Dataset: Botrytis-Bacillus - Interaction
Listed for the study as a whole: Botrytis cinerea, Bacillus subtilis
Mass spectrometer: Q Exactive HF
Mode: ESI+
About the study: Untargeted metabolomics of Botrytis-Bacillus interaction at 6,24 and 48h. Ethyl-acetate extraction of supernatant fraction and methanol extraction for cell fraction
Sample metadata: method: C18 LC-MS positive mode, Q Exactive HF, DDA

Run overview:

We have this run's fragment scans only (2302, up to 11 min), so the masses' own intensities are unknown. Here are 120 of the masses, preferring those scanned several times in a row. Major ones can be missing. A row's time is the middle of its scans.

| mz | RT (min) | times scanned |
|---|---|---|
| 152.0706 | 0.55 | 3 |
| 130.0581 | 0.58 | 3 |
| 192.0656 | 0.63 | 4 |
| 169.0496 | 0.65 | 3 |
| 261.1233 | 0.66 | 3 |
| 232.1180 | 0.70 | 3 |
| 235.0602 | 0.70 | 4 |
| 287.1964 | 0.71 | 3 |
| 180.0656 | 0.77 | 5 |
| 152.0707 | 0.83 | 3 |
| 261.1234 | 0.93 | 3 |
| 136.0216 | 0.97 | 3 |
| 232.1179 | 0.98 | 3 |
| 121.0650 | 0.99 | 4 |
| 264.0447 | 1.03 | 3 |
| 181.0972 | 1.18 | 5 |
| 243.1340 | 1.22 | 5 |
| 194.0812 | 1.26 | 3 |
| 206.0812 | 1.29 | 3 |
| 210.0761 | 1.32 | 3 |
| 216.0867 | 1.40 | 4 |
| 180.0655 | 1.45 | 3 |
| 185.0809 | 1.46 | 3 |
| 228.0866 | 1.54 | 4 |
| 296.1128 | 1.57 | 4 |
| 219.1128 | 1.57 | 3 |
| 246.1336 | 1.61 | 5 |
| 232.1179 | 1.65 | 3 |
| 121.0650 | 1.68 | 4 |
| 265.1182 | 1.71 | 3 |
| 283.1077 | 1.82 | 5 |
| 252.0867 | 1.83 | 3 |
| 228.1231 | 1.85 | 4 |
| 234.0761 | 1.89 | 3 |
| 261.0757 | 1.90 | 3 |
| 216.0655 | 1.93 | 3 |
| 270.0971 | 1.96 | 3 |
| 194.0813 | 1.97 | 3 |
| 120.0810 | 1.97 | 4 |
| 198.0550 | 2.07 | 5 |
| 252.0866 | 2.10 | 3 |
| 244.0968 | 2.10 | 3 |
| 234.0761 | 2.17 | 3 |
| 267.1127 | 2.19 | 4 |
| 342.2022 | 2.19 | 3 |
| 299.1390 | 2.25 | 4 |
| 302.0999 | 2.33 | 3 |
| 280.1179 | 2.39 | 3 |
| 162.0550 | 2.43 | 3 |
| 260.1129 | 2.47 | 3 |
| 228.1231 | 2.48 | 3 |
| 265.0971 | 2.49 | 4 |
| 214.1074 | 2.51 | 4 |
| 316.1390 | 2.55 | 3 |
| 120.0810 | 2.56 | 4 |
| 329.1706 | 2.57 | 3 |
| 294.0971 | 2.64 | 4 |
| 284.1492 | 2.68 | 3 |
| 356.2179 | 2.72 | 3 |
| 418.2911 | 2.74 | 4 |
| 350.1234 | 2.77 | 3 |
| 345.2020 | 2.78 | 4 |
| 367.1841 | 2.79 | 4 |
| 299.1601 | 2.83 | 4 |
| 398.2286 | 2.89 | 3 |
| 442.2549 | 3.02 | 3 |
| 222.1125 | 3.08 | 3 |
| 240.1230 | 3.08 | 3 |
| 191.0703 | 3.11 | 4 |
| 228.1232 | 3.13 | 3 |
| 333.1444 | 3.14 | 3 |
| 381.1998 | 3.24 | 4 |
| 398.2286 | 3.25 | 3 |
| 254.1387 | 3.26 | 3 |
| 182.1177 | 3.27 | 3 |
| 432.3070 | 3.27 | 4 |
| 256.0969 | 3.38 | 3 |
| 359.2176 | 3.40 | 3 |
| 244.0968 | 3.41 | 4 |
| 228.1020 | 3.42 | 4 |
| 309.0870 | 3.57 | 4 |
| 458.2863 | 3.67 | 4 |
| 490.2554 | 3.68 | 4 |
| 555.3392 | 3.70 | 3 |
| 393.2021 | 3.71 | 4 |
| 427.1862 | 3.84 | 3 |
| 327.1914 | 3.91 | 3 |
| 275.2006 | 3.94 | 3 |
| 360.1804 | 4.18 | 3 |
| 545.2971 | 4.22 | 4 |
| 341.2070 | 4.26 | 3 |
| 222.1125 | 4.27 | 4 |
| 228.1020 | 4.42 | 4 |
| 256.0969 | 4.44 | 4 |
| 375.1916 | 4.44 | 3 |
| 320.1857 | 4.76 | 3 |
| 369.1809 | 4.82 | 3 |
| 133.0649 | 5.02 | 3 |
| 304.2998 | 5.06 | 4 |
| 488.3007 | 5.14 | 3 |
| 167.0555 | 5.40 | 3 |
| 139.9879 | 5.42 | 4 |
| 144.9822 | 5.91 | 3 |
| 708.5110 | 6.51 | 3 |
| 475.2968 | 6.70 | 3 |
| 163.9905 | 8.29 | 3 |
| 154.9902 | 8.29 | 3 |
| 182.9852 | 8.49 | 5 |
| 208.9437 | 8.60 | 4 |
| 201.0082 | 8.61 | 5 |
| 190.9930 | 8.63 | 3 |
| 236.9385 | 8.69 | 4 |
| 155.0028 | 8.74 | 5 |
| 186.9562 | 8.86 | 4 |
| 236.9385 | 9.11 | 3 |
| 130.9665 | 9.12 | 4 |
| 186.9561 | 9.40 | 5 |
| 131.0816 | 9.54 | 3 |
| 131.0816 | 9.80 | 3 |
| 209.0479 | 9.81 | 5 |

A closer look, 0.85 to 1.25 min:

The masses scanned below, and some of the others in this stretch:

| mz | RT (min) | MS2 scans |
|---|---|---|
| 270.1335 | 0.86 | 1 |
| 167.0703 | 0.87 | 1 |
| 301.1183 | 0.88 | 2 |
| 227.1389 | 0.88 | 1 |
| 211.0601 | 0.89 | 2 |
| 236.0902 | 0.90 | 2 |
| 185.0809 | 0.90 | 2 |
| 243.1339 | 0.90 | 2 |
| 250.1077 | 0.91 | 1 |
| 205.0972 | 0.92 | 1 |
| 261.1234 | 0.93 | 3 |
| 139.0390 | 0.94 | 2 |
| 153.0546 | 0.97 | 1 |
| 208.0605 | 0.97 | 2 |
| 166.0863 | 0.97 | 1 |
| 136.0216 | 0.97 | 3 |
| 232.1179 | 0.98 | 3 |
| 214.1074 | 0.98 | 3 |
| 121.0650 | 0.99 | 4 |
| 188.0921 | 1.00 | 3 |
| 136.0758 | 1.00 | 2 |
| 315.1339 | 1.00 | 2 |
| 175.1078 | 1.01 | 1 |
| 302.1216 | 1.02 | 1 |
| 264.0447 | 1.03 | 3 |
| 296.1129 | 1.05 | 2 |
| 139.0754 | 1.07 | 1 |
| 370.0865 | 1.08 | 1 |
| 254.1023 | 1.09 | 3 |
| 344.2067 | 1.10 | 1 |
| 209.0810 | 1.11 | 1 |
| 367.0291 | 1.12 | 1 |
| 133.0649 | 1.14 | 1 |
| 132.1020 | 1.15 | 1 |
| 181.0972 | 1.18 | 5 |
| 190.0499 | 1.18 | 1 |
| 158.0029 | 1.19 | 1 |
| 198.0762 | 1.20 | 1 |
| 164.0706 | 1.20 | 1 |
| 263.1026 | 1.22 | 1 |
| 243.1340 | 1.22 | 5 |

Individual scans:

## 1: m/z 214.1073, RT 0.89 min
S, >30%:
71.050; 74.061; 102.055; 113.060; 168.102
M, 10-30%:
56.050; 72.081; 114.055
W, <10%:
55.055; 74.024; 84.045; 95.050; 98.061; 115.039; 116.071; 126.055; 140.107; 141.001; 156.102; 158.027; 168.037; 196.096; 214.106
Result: [M+H]+ of C10H15NO4. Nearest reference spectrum 3-oxo-C6-homoserine lactone, CCCC(=O)CC(=O)NC1CCOC1=O; the fit is partial, so an isomer is as likely.
Peaks: 56.050 = C3H6N+ (C7H10O4 lost); 71.050 = C4H7O+ (C6H9NO3 lost); 72.081 = C4H10N+ (C6H6O4 lost); 74.024 = C2H4NO2+ (C8H12O2 lost); 74.061 = C3H8NO+ (C7H8O3 lost); 84.045 = C4H6NO+ (C6H10O3 lost); 95.050 = C6H7O+ (C4H9NO3 lost); 98.061 = C5H8NO+ (C5H8O3 lost); 102.055 = C4H8NO2+ (C6H8O2 lost); 113.060 = C6H9O2+ (C4H7NO2 lost); 126.055 = C6H8NO2+ (C4H8O2 lost); 156.102 = C8H14NO2+ (C2H2O2 lost); 168.102 = C9H14NO2+ (CH2O2 lost); 214.106 = C10H16NO4+ (precursor)

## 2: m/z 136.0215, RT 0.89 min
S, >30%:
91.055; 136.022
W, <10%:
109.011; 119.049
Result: Tentative composition C7H6NS+.

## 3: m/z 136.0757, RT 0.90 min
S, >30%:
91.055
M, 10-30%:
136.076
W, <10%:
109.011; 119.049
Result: Ion formula C8H10NO+; adduct and structure open. (p = 1.00).
Peaks: 91.055 = C7H7+ (CH3NO lost); 136.076 = C8H10NO+ (precursor)

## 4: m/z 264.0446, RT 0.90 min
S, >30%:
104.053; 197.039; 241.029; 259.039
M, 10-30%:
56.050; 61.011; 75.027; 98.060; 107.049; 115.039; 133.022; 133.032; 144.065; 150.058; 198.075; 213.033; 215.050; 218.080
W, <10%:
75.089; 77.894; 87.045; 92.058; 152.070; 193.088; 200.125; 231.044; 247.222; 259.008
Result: Fragments with one fitting formula: 107.049 C7H7O+, 98.060 C5H8NO+, 56.050 C3H6N+.

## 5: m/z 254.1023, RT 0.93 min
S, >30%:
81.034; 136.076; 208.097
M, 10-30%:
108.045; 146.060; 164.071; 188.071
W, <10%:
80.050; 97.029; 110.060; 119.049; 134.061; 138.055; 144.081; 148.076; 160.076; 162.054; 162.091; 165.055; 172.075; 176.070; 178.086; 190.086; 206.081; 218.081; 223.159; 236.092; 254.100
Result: Likely formula C12H15NO5 ([M+H]+, ion C12H16NO5+). (p = 0.95).
Peaks: 81.034 = C5H5O+ (C7H11NO4 lost); 97.029 = C5H5O2+ (C7H11NO3 lost); 108.045 = C6H6NO+ (C6H10O4 lost); 110.060 = C6H8NO+ (C6H8O4 lost); 119.049 = C8H7O+ (C4H9NO4 lost); 134.061 = C8H8NO+ (C4H8O4 lost); 136.076 = C8H10NO+ (C4H6O4 lost); 138.055 = C7H8NO2+ (C5H8O3 lost); 144.081 = C10H10N+ (C2H6O5 lost); 146.060 = C9H8NO+ (C3H8O4 lost); 148.076 = C9H10NO+ (C3H6O4 lost); 160.076 = C10H10NO+ (C2H6O4 lost); 162.091 = C10H12NO+ (C2H4O4 lost); 164.071 = C9H10NO2+ (C3H6O3 lost); 165.055 = C9H9O3+ (C3H7NO2 lost); 172.075 = C11H10NO+; 178.086 = C10H12NO2+ (C2H4O3 lost); 188.071 = C11H10NO2+; 190.086 = C11H12NO2+ (CH2O2 + H2O lost); 206.081 = C11H12NO3+ (CH4O2 lost); 208.097 = C11H14NO3+ (CH2O2 lost); 218.081 = C12H12NO3+ (2 H2O lost); 236.092 = C12H14NO4+ (H2O lost); 254.100 = C12H16NO5+ (precursor)

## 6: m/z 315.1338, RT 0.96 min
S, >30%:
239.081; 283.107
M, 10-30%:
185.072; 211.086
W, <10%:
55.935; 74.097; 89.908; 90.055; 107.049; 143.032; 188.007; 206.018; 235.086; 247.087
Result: Likely formula C17H18N2O4 ([M+H]+, ion C17H19N2O4+).

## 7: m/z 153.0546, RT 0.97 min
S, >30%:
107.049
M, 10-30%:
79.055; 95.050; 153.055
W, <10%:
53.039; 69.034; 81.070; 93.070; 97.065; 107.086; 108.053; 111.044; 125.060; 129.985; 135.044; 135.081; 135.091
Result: Ion formula C8H9O3+; adduct and structure open. (p = 1.00).
Peaks: 79.055 = C6H7+ (C2H2O3 lost); 95.050 = C6H7O+ (C2H2O2 lost); 107.049 = C7H7O+ (CH2O2 lost); 111.044 = C6H7O2+ (C2H2O lost); 125.060 = C7H9O2+ (CO lost); 135.044 = C8H7O2+ (H2O lost); 153.055 = C8H9O3+ (precursor)

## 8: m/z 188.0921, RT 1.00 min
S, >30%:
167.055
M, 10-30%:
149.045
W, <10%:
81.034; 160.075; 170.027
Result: Reads as siloxane background ion. (p = 0.95)

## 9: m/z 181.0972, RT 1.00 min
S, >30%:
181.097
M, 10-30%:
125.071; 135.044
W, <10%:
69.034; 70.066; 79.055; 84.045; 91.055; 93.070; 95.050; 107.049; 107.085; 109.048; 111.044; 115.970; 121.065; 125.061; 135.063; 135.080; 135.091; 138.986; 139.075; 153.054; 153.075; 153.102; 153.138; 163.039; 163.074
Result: Ion formula C9H13N2O2+; adduct and structure open. (p = 0.98).
Peaks: 69.034 = C4H5O+ (C5H8N2O lost); 70.066 = C4H8N+ (C5H5NO2 lost); 79.055 = C6H7+ (C3H6N2O2 lost); 84.045 = C4H6NO+ (C5H7NO lost); 91.055 = C7H7+ (C2H6N2O2 lost); 93.070 = C7H9+ (C2H4N2O2 lost); 95.050 = C6H7O+ (C3H6N2O lost); 107.049 = C7H7O+ (C2H6N2O lost); 107.085 = C8H11+ (CH2N2O2 lost); 111.044 = C6H7O2+ (C3H6N2 lost); 121.065 = C8H9O+ (CH4N2O lost); 125.071 = C6H9N2O+ (C3H4O lost); 135.044 = C8H7O2+ (CH6N2 lost); 135.091 = C8H11N2+ (CH2O2 lost); 139.075 = C8H11O2+ (CH2N2 lost); 153.102 = C8H13N2O+ (CO lost); 181.097 = C9H13N2O2+ (precursor)

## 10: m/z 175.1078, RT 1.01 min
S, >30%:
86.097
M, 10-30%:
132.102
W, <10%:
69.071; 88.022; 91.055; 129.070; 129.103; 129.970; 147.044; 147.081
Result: Tentatively 2-(carbamoylamino)-3-methylpentanoic acid, CCC(C)C(NC(N)=O)C(=O)O or a related isomer (C7H14N2O3, [M+H]+). (p = 0.51).
Peaks: 86.097 = C5H12N+ (C2H3NO3 lost); 129.103 = C6H13N2O+ (CH2O2 lost); 132.102 = C6H14NO2+ (HNCO lost)
Possible structures for C7H14N2O3 [M+H]+ (probability): 0.40 2-(carbamoylamino)-3-methylpentanoic acid, CCC(C)C(NC(N)=O)C(=O)O; 0.04 CC(C)CC(NC(N)=O)C(=O)O; 0.56 not listed

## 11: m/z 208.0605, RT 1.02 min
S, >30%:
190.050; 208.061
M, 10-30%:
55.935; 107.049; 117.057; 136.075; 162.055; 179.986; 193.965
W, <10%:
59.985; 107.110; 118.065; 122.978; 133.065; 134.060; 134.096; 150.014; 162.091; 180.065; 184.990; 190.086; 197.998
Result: Ion formula C10H10NO4+; adduct and structure open. (p = 0.96).
Peaks: 107.049 = C7H7O+ (C3H3NO3 lost); 117.057 = C8H7N+•; 118.065 = C8H8N+ (C2H2O4 lost); 133.065 = C9H9O+ (CHNO3 lost); 134.060 = C8H8NO+ (C2H2O3 lost); 136.075 = C8H10NO+ (C2O3 lost); 162.055 = C9H8NO2+ (CH2O2 lost); 180.065 = C9H10NO3+ (CO lost); 190.050 = C10H8NO3+ (H2O lost); 208.061 = C10H10NO4+ (precursor)

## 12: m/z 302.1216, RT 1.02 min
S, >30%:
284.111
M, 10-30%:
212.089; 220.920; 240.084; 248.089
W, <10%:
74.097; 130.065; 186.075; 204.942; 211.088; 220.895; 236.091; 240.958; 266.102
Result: Tentative composition C16H17N2O4+. What was isolated is the M+1 isotope of that ion.

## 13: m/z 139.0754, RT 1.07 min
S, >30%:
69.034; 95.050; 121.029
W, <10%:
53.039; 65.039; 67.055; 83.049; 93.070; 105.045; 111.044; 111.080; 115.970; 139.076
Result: Ion formula C8H11O2+; adduct and structure open. (p = 1.00).
Peaks: 69.034 = C4H5O+ (C4H6O lost); 95.050 = C6H7O+ (C2H4O lost); 139.076 = C8H11O2+ (precursor)

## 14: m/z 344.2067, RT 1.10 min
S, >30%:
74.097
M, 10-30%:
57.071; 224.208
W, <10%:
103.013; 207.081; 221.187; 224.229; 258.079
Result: Tentative composition C17H30NO6+. (p = 0.74).
Peaks: 57.071 = C4H9+; 74.097 = C4H12N+

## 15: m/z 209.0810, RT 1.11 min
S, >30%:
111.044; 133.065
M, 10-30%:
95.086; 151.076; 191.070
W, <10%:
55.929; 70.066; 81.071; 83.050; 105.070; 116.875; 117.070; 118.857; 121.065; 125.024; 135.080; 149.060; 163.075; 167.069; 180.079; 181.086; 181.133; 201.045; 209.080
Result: Ion formula C11H13O4+; adduct and structure open. (p = 1.00).
Peaks: 83.050 = C5H7O+ (C6H6O3 lost); 95.086 = C7H11+ (C4H2O4 lost); 105.070 = C8H9+ (C3H4O4 lost); 111.044 = C6H7O2+ (C5H6O2 lost); 121.065 = C8H9O+ (C3H4O3 lost); 133.065 = C9H9O+ (C2H4O3 lost); 149.060 = C9H9O2+ (C2H4O2 lost); 151.076 = C9H11O2+ (C2H2O2 lost); 163.075 = C10H11O2+ (CH2O2 lost); 191.070 = C11H11O3+ (H2O lost); 209.080 = C11H13O4+ (precursor)

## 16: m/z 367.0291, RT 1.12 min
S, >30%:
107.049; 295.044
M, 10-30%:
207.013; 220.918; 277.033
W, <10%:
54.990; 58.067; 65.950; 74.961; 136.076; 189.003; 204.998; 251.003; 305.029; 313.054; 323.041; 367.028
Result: Fragments with one fitting formula: 107.049 C7H7O+. Ranked ion formulas (unconfirmed): C15H16BrN2O4+ 0.29.

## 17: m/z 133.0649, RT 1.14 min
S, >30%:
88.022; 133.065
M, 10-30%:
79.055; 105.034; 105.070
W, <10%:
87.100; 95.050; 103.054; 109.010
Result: Ion formula C9H9O+; adduct and structure open. Much of the strong signal is not assigned to this ion.

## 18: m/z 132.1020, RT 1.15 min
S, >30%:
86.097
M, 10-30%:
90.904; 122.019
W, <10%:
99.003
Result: Likely formula C6H13NO2 ([M+H]+, ion C6H14NO2+). (p = 0.98).
Peaks: 86.097 = C5H12N+ (CH2O2 lost)
Possible structures for C6H13NO2 [M+H]+ (probability): 0.30 Leucine, CC(C)CC(N)C(=O)O; 0.13 Isoleucine, CCC(C)C(N)C(=O)O; 0.03 Norleucine, CCCCC(N)C(=O)O; 0.54 not listed

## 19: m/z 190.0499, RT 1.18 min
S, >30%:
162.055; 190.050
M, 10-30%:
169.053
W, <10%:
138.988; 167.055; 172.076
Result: Likely formula C10H7NO3 ([M+H]+, ion C10H8NO3+). (p = 0.88).
Peaks: 162.055 = C9H8NO2+ (CO lost); 190.050 = C10H8NO3+ (precursor)
Possible structures for C10H7NO3 [M+H]+ (probability): 0.41 Kynurenic acid, O=C(O)c1cc(=O)c2ccccc2[nH]1; 0.07 (8-hydroxyquinolin-2-yl) formate, O=COc1ccc2cccc(O)c2n1; 0.04 8-hydroxy-2-methylquinoline-5,6-dione, Cc1ccc2c(n1)C(O)=CC(=O)C2=O; 0.48 not listed

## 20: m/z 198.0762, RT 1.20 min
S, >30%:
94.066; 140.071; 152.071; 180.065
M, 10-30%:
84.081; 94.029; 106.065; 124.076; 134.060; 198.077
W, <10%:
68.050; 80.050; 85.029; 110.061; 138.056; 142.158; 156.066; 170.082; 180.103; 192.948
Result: Likely formula C9H11NO4 ([M+H]+, ion C9H12NO4+). (p = 0.91).
Peaks: 68.050 = C4H6N+ (C5H6O4 lost); 80.050 = C5H6N+ (C4H6O4 lost); 84.081 = C5H10N+ (C4H2O4 lost); 85.029 = C4H5O2+ (C5H7NO2 lost); 94.029 = C5H4NO+ (C4H8O3 lost); 94.066 = C6H8N+ (C3H4O4 lost); 106.065 = C7H8N+ (C2H4O4 lost); 110.061 = C6H8NO+ (C3H4O3 lost); 124.076 = C7H10NO+ (C2H2O3 lost); 134.060 = C8H8NO+ (CH2O2 + H2O lost); 138.056 = C7H8NO2+ (C2H4O2 lost); 140.071 = C7H10NO2+ (C2H2O2 lost); 152.071 = C8H10NO2+ (CH2O2 lost); 156.066 = C7H10NO3+ (C2H2O lost); 170.082 = C8H12NO3+ (CO lost); 180.065 = C9H10NO3+ (H2O lost); 198.077 = C9H12NO4+ (precursor)

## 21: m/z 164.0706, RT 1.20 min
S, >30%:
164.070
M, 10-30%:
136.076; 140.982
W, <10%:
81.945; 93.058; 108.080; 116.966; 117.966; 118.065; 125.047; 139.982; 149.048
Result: Ion formula C9H10NO2+; adduct and structure open. (p = 1.00).
Peaks: 118.065 = C8H8N+ (CH2O2 lost); 136.076 = C8H10NO+ (CO lost); 149.048 = C8H7NO2+•; 164.070 = C9H10NO2+ (precursor)

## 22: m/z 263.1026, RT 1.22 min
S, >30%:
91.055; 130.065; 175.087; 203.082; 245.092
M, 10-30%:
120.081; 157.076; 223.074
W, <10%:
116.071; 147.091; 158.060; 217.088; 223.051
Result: Tentatively O=C(O)CC1NC(=O)C(Cc2ccccc2)NC1=O or a related isomer (C13H14N2O4, [M+H]+). (p = 0.64). Likely class: Carboxylic acids and derivatives.
Peaks: 91.055 = C7H7+ (C6H8N2O4 lost); 116.071 = C5H10NO2+ (C8H5NO2 lost); 120.081 = C8H10N+ (C5H5NO4 lost); 130.065 = C9H8N+ (C4H7NO4 lost); 147.091 = C9H11N2+ (C4H4O4 lost); 157.076 = C10H9N2+ (C3H6O4 lost); 158.060 = C10H8NO+ (C3H7NO3 lost); 175.087 = C10H11N2O+ (C3H4O3 lost); 203.082 = C11H11N2O2+ (C2H4O2 lost); 245.092 = C13H13N2O3+ (H2O lost)

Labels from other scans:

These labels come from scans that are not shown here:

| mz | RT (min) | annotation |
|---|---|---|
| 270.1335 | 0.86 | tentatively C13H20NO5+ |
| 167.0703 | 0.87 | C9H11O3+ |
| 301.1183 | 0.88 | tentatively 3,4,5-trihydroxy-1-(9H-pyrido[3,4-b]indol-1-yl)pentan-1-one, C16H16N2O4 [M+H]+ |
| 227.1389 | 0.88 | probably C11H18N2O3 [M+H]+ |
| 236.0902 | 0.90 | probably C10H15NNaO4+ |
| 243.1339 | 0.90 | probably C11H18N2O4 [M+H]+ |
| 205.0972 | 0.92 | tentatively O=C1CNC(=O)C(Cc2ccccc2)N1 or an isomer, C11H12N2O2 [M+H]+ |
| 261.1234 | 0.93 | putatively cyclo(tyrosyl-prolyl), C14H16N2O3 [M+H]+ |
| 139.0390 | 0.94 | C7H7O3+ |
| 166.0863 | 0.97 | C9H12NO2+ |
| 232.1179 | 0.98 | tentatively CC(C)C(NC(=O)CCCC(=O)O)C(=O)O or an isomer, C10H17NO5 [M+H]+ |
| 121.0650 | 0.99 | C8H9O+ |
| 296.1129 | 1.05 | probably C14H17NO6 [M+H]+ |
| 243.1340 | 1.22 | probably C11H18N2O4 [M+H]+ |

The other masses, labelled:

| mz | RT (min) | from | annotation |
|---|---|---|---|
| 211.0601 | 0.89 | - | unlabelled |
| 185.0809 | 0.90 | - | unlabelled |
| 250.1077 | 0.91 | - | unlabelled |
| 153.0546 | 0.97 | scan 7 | C8H9O3+ |
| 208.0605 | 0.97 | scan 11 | C10H10NO4+ |
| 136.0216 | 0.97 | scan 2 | tentatively C7H6NS+ |
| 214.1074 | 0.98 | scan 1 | tentatively 3-oxo-C6-homoserine lactone or an isomer, C10H15NO4 [M+H]+ |
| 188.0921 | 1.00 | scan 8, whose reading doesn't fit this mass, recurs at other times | unlabelled (perhaps background, or a peak's tail) |
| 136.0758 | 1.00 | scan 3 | C8H10NO+ |
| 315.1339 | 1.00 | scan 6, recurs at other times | probably C17H18N2O4 [M+H]+ (perhaps background, or a peak's tail) |
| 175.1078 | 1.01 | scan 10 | tentatively 2-(carbamoylamino)-3-methylpentanoic acid or an isomer, C7H14N2O3 [M+H]+ |
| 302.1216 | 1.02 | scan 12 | perhaps an isotope peak of C16H17N2O4+ |
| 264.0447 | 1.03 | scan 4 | unlabelled |
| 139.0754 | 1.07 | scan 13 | C8H11O2+ |
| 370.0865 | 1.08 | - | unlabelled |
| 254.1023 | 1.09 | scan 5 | probably C12H15NO5 [M+H]+ |
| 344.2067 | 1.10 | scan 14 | tentatively C17H30NO6+ |
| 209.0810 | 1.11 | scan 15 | C11H13O4+ |
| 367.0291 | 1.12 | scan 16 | unlabelled |
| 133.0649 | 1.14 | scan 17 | probably C9H9O+ (the spectrum may be mixed) |
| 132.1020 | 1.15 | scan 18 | probably C6H13NO2 [M+H]+ |
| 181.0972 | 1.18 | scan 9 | C9H13N2O2+ |
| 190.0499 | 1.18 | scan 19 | probably C10H7NO3 [M+H]+ |
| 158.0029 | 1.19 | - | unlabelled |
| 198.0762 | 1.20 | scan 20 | probably C9H11NO4 [M+H]+ |
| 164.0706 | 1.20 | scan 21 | C9H10NO2+ |
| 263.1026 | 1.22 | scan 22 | tentatively O=C(O)CC1NC(=O)C(Cc2ccccc2)NC1=O or an isomer, C13H14N2O4 [M+H]+ |